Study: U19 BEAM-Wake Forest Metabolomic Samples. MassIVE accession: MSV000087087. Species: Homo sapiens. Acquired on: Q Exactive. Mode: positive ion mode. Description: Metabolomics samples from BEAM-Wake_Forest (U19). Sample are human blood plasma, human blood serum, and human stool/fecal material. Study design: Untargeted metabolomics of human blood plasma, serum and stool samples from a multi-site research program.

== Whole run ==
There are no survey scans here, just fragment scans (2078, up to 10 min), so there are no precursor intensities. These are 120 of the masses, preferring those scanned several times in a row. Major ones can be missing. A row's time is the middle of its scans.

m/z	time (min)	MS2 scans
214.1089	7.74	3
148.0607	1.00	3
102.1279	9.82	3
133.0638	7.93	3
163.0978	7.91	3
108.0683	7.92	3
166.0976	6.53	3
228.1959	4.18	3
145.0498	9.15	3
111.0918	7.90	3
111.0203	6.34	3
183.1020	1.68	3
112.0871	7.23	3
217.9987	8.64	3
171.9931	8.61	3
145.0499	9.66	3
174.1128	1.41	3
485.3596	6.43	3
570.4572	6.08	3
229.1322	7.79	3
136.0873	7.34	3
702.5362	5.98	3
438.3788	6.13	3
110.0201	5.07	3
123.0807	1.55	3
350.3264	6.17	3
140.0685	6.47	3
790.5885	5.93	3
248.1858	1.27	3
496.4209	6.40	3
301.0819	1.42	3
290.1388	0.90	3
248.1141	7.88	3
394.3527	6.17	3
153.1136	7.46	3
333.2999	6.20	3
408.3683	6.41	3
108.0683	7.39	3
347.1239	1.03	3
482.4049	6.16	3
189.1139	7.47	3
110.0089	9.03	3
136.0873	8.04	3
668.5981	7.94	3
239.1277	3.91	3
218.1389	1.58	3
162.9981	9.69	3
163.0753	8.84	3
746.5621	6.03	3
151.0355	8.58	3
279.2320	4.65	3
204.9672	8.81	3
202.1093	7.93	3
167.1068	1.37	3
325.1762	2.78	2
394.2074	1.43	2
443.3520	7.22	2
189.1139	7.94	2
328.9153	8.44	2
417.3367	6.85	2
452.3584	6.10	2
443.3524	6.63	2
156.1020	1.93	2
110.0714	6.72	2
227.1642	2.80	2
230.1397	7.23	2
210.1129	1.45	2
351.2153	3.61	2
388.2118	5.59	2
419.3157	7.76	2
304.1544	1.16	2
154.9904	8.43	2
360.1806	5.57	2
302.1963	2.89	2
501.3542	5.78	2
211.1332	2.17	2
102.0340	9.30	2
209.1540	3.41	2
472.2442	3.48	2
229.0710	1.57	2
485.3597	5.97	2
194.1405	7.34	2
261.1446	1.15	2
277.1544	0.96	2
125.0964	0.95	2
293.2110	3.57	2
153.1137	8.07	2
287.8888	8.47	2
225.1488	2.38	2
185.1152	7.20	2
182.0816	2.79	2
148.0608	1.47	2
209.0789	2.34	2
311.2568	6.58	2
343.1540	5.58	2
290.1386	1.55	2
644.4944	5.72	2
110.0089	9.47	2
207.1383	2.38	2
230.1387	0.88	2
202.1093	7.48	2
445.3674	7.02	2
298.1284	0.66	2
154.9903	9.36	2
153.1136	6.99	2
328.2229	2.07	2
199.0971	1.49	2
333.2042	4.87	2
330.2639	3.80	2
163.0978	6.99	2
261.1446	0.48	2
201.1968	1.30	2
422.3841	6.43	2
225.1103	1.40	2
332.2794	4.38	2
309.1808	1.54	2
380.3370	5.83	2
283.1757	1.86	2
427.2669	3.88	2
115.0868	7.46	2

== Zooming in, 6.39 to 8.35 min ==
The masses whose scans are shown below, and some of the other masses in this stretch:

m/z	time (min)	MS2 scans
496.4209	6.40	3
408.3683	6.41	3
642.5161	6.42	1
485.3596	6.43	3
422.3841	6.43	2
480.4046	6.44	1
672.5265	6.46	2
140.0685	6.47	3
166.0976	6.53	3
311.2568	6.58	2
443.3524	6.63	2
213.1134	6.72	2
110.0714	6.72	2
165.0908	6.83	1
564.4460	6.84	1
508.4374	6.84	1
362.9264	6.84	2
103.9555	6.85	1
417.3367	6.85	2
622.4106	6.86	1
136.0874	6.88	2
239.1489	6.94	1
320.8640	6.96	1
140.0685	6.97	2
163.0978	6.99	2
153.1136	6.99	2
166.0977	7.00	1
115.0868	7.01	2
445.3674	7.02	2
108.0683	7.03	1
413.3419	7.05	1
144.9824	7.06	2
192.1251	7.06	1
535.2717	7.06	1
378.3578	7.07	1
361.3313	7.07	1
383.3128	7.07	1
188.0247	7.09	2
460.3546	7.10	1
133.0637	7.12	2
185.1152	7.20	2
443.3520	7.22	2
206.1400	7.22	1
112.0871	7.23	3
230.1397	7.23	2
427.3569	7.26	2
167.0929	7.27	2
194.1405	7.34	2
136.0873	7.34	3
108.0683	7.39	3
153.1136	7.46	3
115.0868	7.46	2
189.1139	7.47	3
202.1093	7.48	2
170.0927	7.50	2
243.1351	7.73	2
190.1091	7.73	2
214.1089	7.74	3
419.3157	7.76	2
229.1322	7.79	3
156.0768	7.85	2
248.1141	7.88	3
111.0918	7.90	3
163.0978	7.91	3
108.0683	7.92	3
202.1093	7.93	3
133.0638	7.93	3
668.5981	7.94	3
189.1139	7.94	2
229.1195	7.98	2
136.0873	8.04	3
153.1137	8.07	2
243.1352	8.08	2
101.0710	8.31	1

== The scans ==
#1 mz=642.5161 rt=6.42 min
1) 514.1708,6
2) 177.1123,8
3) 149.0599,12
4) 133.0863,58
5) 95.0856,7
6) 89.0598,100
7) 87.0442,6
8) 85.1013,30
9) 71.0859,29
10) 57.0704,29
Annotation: [M+NH4]+ of C33H68O10; a weak lead is CCCCCCCCCCCCCCCOCCOCCOCCOCCOCCOCCOCCOCCOCCO or something close to it. Class: Organooxygen compounds.
Assigned peaks: 57.0704: C4H9+; 71.0859: C5H11+; 85.1013: C6H13+; 87.0442: C4H7O2+; 89.0598: C4H9O2+; 95.0856: C7H11+; 133.0863: C6H13O3+; 149.0599: C9H9O2+; 177.1123: C8H17O4+

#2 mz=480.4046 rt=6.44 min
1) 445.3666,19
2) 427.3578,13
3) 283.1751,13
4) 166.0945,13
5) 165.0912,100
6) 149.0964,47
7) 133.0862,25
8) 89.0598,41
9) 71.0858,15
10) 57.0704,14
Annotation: Ion C29H54NO4+, likely [M+NH4]+ of C29H50O4; structure open. Class: Prenol lipids.
Assigned peaks: 57.0704: C4H9+; 71.0858: C5H11+; 149.0964: C10H13O+; 165.0912: C10H13O2+; 427.3578: C29H47O2+ (2 H2O + NH3 lost); 445.3666: C29H49O3+ (H2O + NH3 lost)
Ranked candidates for C29H50O4 [M+NH4]+: Cc1c(C)c2c(c(C)c1O)CC(O)C(C)(CCCC(C)CCCC(C)CCCC(C)CO)O2 (in silico), p=7%; Cc1c(C)c2c(c(C)c1O)CCC(C)(CCCC(C)CC(O)CC(C)CCCC(C)(C)O)O2, p=5%; Cc1c(C)c2c(c(C)c1O)CC(OO)C(C)(CCCC(C)CCCC(C)CCCC(C)C)O2, p=4%; Cc1c(C)c2c(c(C)c1O)CCC(C)(CCCC(C)CCCC(C)(O)CCCC(C)(C)O)O2, p=4%; other, p=80%

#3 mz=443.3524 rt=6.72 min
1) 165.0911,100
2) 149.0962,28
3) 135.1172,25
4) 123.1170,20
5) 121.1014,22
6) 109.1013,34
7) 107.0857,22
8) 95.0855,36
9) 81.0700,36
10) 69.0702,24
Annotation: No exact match. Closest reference: 11-oxo-alpha-amyrin, CC1CCC2(C)CCC3(C)C(=CC(=O)C4C5(C)CCC(O)C(C)(C)C5CCC43C)C2C1C ([M+H]+ 441.3727), shifted by +1.9793 (+O -CH2). Likely C29H46O3, observed as [M+H]+. The formula is firmer than the structure.
Assigned peaks: 69.0702: C5H9+; 81.0700: C6H9+; 95.0855: C7H11+; 107.0857: C8H11+; 109.1013: C8H13+; 121.1014: C9H13+; 123.1170: C9H15+; 135.1172: C10H15+; 149.0962: C10H13O+; 165.0911: C10H13O2+

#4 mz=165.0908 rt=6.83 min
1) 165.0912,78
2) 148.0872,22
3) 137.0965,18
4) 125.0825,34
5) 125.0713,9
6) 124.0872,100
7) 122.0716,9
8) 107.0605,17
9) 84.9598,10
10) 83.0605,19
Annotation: Best ion formula, uncertain: C10H13O2+. A better scan would help confirm this.

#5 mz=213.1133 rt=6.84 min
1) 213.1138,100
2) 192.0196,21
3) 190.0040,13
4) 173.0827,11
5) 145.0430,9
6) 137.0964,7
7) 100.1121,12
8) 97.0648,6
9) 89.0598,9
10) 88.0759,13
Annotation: Best ion formula, uncertain: C12H13N4+. Another ion of the same compound would help confirm this.

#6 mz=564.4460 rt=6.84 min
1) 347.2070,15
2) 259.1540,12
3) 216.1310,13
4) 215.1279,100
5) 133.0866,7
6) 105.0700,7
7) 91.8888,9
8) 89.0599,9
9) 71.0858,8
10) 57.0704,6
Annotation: Ion C30H62NO8+, likely [M+NH4]+ of C30H58O8; structure open.
Assigned peaks: 57.0704: C4H9+; 71.0858: C5H11+; 105.0700: C8H9+; 215.1279: C11H19O4+; 259.1540: C13H23O5+

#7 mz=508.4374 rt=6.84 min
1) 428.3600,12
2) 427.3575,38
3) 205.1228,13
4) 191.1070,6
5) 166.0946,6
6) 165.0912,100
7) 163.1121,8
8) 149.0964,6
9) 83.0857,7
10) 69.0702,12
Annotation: Ion C31H58NO4+, likely [M+NH4]+ of C31H54O4; structure open. Class: Prenol lipids.
Assigned peaks: 69.0702: C5H9+; 83.0857: C6H11+; 149.0964: C10H13O+; 163.1121: C11H15O+; 165.0912: C10H13O2+; 191.1070: C12H15O2+; 205.1228: C13H17O2+; 427.3575: C29H47O2+

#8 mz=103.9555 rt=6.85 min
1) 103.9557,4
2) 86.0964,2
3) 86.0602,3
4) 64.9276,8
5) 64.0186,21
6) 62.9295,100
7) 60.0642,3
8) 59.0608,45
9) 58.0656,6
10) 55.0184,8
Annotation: No formula scored well. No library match.

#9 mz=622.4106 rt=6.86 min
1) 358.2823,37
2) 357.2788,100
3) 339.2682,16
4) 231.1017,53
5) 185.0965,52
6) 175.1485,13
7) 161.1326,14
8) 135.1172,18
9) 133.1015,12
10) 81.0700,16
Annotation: Ion C38H56NO6+, likely [M+NH4]+ of C38H52O6; structure open. Class: Steroids and steroid derivatives.
Assigned peaks: 81.0700: C6H9+; 133.1015: C10H13+; 135.1172: C10H15+; 161.1326: C12H17+; 175.1485: C13H19+; 185.0965: C13H13O+; 231.1017: C14H15O3+; 339.2682: C24H35O+; 357.2788: C24H37O2+
Ranked candidates for C38H52O6 [M+NH4]+: COc1ccc2cc(C(C)C(=O)OC3CCC4(C)C(C3)CC(O)C3C4CCC4(C)C(C(C)CCC(=O)O)CCC34)ccc2c1 (in silico), p=9%; COc1ccc2cc(C(C)C(=O)OC3CCC4(C)C(CCC5C4CC(O)C4(C)C(C(C)CCC(=O)O)CCC54)C3)ccc2c1 (in silico), p=3%; other, p=88%

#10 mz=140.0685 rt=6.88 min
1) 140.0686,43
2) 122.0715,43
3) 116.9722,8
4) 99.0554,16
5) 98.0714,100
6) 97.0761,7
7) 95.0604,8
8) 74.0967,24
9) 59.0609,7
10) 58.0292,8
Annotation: Small ions: 99.0554 C4H7N2O+, 98.0714 C4H8N3+, 95.0604 C5H7N2+, 59.0609 C2H7N2+, 58.0292 C2H4NO+. No formula scored well. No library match.

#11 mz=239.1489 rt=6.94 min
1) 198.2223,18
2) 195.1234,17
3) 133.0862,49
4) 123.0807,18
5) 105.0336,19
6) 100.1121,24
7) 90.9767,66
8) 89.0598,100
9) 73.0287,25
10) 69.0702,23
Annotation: [M+H]+ of C10H22O6, probably pentaethylene glycol, OCCOCCOCCOCCOCCO. Class: Organooxygen compounds.
Assigned peaks: 69.0702: C5H9+; 73.0287: C3H5O2+; 89.0598: C4H9O2+ (*CCOCCO); 105.0336: C7H5O+; 123.0807: C8H11O+; 133.0862: C6H13O3+ (*CCOCCOCCO); 195.1234: C8H19O5+ (C2H4O lost)
Ranked candidates for C10H22O6 [M+H]+: pentaethylene glycol, OCCOCCOCCOCCOCCO, p=83%; other, p=17%

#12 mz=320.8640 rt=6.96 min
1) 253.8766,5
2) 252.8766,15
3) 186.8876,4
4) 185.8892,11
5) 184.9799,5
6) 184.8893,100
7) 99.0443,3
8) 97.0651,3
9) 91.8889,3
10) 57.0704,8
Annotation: Reads as inorganic or metal-containing ion.

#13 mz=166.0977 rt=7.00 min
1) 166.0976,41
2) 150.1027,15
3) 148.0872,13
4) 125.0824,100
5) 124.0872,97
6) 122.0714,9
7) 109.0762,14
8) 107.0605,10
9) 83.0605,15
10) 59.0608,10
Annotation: Ion C8H12N3O+, likely [M+H]+ of C8H11N3O; structure open. A better scan would help confirm this.
Assigned peaks: 59.0608: C2H7N2+; 83.0605: C4H7N2+ (C4H5NO lost); 107.0605: C6H7N2+ (C2H5NO lost); 109.0762: C6H9N2+ (C2H3NO lost); 122.0714: C6H8N3+ (C2H4O lost); 124.0872: C6H10N3+ (C2H2O lost); 148.0872: C8H10N3+ (H2O lost); 166.0976: precursor
Ranked candidates for C8H11N3O [M+H]+: N-(2,5-dimethylpyrimidin-4-yl)acetamide, CC(=O)Nc1nc(C)ncc1C (in silico), p=8%; CC(=O)Nc1cnc(C)nc1C (in silico), p=4%; CC(=O)Nc1nc(C)cnc1C (in silico), p=3%; other, p=85%

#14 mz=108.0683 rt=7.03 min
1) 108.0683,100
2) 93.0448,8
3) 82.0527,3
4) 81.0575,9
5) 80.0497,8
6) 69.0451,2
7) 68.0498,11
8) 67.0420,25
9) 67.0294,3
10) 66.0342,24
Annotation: Losses from the precursor: HCN to 81.0575. Small ions: 93.0448 C5H5N2+, 80.0497 C5H6N+, 69.0451 C3H5N2+, 68.0498 C4H6N+, 67.0294 C3H3N2+, 66.0342 C4H4N+. No formula scored well. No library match.

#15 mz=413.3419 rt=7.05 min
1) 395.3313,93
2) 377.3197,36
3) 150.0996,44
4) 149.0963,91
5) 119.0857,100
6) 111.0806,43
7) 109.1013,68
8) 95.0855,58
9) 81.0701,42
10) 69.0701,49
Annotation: Ion C28H45O2+, likely [M+H]+ of C28H44O2; structure open.
Assigned peaks: 69.0701: C5H9+; 81.0701: C6H9+; 95.0855: C7H11+; 109.1013: C8H13+; 111.0806: C7H11O+; 119.0857: C9H11+; 149.0963: C10H13O+; 377.3197: C28H41+ (2 H2O lost); 395.3313: C28H43O+ (H2O lost)

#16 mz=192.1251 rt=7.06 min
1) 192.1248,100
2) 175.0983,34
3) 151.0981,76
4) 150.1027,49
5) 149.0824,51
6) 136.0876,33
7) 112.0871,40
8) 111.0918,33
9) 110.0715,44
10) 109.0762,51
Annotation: Best ion formula, uncertain: C9H14N5+.
Assigned peaks: 109.0762: C6H9N2+ (C3H5N3 lost); 110.0715: C5H8N3+ (C4H6N2 lost); 111.0918: C6H11N2+ (C3H3N3 lost); 112.0871: C5H10N3+ (C4H4N2 lost); 136.0876: C7H10N3+ (C2H4N2 lost); 149.0824: C7H9N4+ (C2H5N lost); 150.1027: C8H12N3+ (CH2N2 lost); 151.0981: C7H11N4+ (C2H3N lost); 175.0983: C9H11N4+ (NH3 lost); 192.1248: precursor

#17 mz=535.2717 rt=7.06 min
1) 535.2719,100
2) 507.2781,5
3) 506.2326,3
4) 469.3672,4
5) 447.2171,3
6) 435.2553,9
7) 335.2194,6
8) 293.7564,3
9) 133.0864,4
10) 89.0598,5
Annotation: Losses from the precursor: CO to 507.2781. Small ions: 133.0864 C6H13O3+, 89.0598 C4H9O2+. No formula scored well. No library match.

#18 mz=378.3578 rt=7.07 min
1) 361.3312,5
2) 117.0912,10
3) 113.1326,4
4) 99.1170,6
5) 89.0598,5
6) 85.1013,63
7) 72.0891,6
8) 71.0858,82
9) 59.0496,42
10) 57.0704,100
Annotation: [M+NH4]+ of C21H44O4; a weak lead is 1-[1-(1-dodecoxypropan-2-yloxy)propan-2-yloxy]propan-2-ol, CCCCCCCCCCCCOCC(C)OCC(C)OCC(C)O or something close to it. Class: Organooxygen compounds.
Assigned peaks: 57.0704: C4H9+; 59.0496: C3H7O+; 71.0858: C5H11+; 85.1013: C6H13+; 99.1170: C7H15+; 113.1326: C8H17+; 117.0912: C6H13O2+; 361.3312: C21H45O4+ (NH3 lost)

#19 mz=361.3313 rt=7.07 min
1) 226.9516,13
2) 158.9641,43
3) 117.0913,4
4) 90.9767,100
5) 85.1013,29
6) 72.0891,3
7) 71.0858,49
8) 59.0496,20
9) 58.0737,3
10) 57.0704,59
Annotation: Comes out with scan 18, and together they fit one molecule, C21H44O4, as [M+NH4]+ there and [M+H]+ here. The ion is then C21H45O4+.
Assigned peaks: 57.0704: C4H9+; 59.0496: C3H7O+; 71.0858: C5H11+; 85.1013: C6H13+; 117.0913: C6H13O2+
Ranked candidates for C21H44O4 [M+H]+: 1-[1-(1-dodecoxypropan-2-yloxy)propan-2-yloxy]propan-2-ol, CCCCCCCCCCCCOCC(C)OCC(C)OCC(C)O, p=45%; other, p=55%

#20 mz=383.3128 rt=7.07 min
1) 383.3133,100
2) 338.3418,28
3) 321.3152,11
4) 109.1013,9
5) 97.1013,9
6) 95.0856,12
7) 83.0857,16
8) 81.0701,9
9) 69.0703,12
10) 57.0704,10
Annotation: Appears at about the same time as scan 18, and the two masses fit one molecule, C21H44O4, as [M+NH4]+ there and [M+Na]+ here. Going by this scan only: Small ions: 109.1013 C8H13+, 97.1013 C7H13+, 95.0856 C7H11+, 83.0857 C6H11+, 81.0701 C6H9+, 69.0703 C5H9+, 57.0704 C4H9+. No formula scored well. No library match.

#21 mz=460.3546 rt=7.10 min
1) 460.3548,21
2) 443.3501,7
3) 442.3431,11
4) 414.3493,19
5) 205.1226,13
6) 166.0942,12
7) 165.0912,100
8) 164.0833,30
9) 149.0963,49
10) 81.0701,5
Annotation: Losses from the precursor: H2O to 442.3431, CH2O2 to 414.3493. Formula candidates: C27H46N3O3+, score 0.53; C25H51NO4P+, score 0.35. If right, neutral C27H45N3O3, [M+H]+. Assuming C27H46N3O3+: assigned ions: 442.3431 C27H44N3O2+, 414.3493 C26H44N3O+, 205.1226 C13H17O2+, 165.0912 C10H13O2+, 149.0963 C10H13O+, 81.0701 C6H9+. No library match.

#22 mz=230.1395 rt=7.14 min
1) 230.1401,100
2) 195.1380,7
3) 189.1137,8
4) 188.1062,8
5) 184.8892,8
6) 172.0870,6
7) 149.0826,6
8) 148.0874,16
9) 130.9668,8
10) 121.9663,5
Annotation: Best ion formula, uncertain: C12H16N5+. A better scan would help confirm this.
Assigned peaks: 148.0874: C8H10N3+ (C4H6N2 lost); 149.0826: C7H9N4+ (C5H7N lost); 172.0870: C10H10N3+ (C2H6N2 lost); 188.1062: C10H12N4+•; 189.1137: C10H13N4+ (C2H3N lost); 230.1401: precursor

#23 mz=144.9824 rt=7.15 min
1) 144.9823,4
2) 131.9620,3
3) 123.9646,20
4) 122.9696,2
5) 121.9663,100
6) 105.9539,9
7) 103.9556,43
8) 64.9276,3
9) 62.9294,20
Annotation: Reads as inorganic or metal-containing ion.

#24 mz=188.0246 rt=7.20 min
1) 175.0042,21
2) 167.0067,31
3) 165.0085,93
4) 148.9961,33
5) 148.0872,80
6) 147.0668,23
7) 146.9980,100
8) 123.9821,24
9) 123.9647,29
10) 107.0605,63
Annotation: Likely iron adduct ion: FeC5H12N2O2+.

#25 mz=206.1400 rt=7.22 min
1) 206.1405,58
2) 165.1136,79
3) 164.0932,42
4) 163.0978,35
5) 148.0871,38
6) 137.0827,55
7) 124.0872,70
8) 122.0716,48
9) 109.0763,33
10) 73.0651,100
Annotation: Best ion formula, uncertain: C10H16N5+.
Assigned peaks: 109.0763: C6H9N2+ (C4H7N3 lost); 122.0716: C6H8N3+ (C4H8N2 lost); 124.0872: C6H10N3+ (C4H6N2 lost); 137.0827: C6H9N4+ (C4H7N lost); 148.0871: C8H10N3+ (C2H6N2 lost); 163.0978: C8H11N4+ (C2H5N lost); 164.0932: C7H10N5+ (C3H6 lost); 165.1136: C8H13N4+ (C2H3N lost); 206.1405: precursor

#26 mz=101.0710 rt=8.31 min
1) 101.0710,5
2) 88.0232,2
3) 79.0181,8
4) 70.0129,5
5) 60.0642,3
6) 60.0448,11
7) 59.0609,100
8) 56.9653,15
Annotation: Ion C4H9N2O+, likely [M+H]+ of C4H8N2O; structure open.
Assigned peaks: 59.0609: C2H7N2+ (C2H2O lost); 60.0448: C2H6NO+ (C2H3N lost); 101.0710: precursor
Ranked candidates for C4H8N2O [M+H]+: N-(1-aminoethenyl)acetamide, C=C(N)NC(C)=O, p=19%; N-(methyliminomethyl)acetamide, CN=CNC(C)=O, p=7%; other, p=74%

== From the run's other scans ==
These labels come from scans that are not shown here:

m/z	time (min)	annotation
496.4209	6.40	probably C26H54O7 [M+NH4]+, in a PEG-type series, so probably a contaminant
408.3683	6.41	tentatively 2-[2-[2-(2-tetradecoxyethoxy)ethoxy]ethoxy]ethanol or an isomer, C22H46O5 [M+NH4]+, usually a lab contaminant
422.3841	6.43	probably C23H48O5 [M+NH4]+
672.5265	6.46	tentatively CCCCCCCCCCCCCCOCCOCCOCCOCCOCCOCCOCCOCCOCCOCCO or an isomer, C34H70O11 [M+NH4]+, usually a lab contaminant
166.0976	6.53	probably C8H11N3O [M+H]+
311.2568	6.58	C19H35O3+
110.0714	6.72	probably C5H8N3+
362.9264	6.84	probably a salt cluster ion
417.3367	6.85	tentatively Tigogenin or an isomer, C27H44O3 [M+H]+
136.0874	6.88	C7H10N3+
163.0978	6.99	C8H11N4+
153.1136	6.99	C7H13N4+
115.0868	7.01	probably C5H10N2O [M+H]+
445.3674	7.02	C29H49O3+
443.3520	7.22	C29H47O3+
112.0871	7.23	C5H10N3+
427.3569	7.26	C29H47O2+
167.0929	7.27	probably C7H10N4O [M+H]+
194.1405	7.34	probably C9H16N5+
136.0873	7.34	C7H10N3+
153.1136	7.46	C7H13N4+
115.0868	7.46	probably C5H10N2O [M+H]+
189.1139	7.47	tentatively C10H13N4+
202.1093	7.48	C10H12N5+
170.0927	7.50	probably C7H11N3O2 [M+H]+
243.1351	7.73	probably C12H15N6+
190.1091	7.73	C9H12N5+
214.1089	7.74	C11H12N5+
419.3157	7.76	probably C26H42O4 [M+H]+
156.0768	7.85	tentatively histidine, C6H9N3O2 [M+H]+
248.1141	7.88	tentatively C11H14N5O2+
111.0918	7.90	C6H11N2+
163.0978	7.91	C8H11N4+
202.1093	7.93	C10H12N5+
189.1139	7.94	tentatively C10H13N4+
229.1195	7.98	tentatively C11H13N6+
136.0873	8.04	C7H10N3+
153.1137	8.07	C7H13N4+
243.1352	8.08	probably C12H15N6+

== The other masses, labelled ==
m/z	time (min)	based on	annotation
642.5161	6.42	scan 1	tentatively CCCCCCCCCCCCCCCOCCOCCOCCOCCOCCOCCOCCOCCOCCO or an isomer, C33H68O10 [M+NH4]+, usually a lab contaminant
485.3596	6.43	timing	probably [M+Na]+ of the molecule that gives 480.4046 (C29H50O4)
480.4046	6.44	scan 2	probably C29H50O4 [M+NH4]+
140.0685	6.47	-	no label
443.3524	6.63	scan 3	probably C29H46O3 [M+H]+
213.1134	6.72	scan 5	tentatively C12H13N4+
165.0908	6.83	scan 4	tentatively C10H13O2+
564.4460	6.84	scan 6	probably C30H58O8 [M+NH4]+
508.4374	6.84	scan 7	probably C31H54O4 [M+NH4]+
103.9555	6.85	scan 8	no label
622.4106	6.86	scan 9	probably C38H52O6 [M+NH4]+
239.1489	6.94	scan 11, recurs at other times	likely pentaethylene glycol, C10H22O6 [M+H]+, usually a lab contaminant (perhaps background, or a peak's tail)
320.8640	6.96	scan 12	probably an inorganic or metal-containing ion
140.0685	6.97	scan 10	no label
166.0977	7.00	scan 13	probably C8H11N3O [M+H]+
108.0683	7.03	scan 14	no label
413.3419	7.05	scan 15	probably C28H44O2 [M+H]+
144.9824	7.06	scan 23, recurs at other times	probably an inorganic or metal-containing ion (perhaps background, or a peak's tail)
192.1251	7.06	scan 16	tentatively C9H14N5+
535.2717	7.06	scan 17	no label
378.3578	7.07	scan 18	tentatively 1-[1-(1-dodecoxypropan-2-yloxy)propan-2-yloxy]propan-2-ol or an isomer, C21H44O4 [M+NH4]+, usually a lab contaminant
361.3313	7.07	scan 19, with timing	probably [M+H]+ of the molecule that gives 378.3578 (C21H44O4), usually a lab contaminant
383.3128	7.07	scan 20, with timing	probably [M+Na]+ of the molecule that gives 378.3578 (C21H44O4), usually a lab contaminant
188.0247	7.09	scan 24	probably an iron adduct ion
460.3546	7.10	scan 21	no label
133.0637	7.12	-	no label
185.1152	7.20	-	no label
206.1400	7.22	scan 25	tentatively C10H16N5+
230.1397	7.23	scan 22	tentatively C12H16N5+
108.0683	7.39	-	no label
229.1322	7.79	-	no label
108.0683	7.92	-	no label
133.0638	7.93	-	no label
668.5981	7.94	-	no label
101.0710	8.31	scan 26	probably C4H8N2O [M+H]+

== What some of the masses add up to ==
- At 6.44 min, 2 masses probably come from one molecule, C29H50O4: 480.4046 [M+NH4]+ and 485.3596 [M+Na]+.
- At 7.07 min, 3 masses probably come from one molecule, tentatively 1-[1-(1-dodecoxypropan-2-yloxy)propan-2-yloxy]propan-2-ol or an isomer (C21H44O4), usually a lab contaminant: 378.3578 [M+NH4]+, 361.3313 [M+H]+ and 383.3128 [M+Na]+.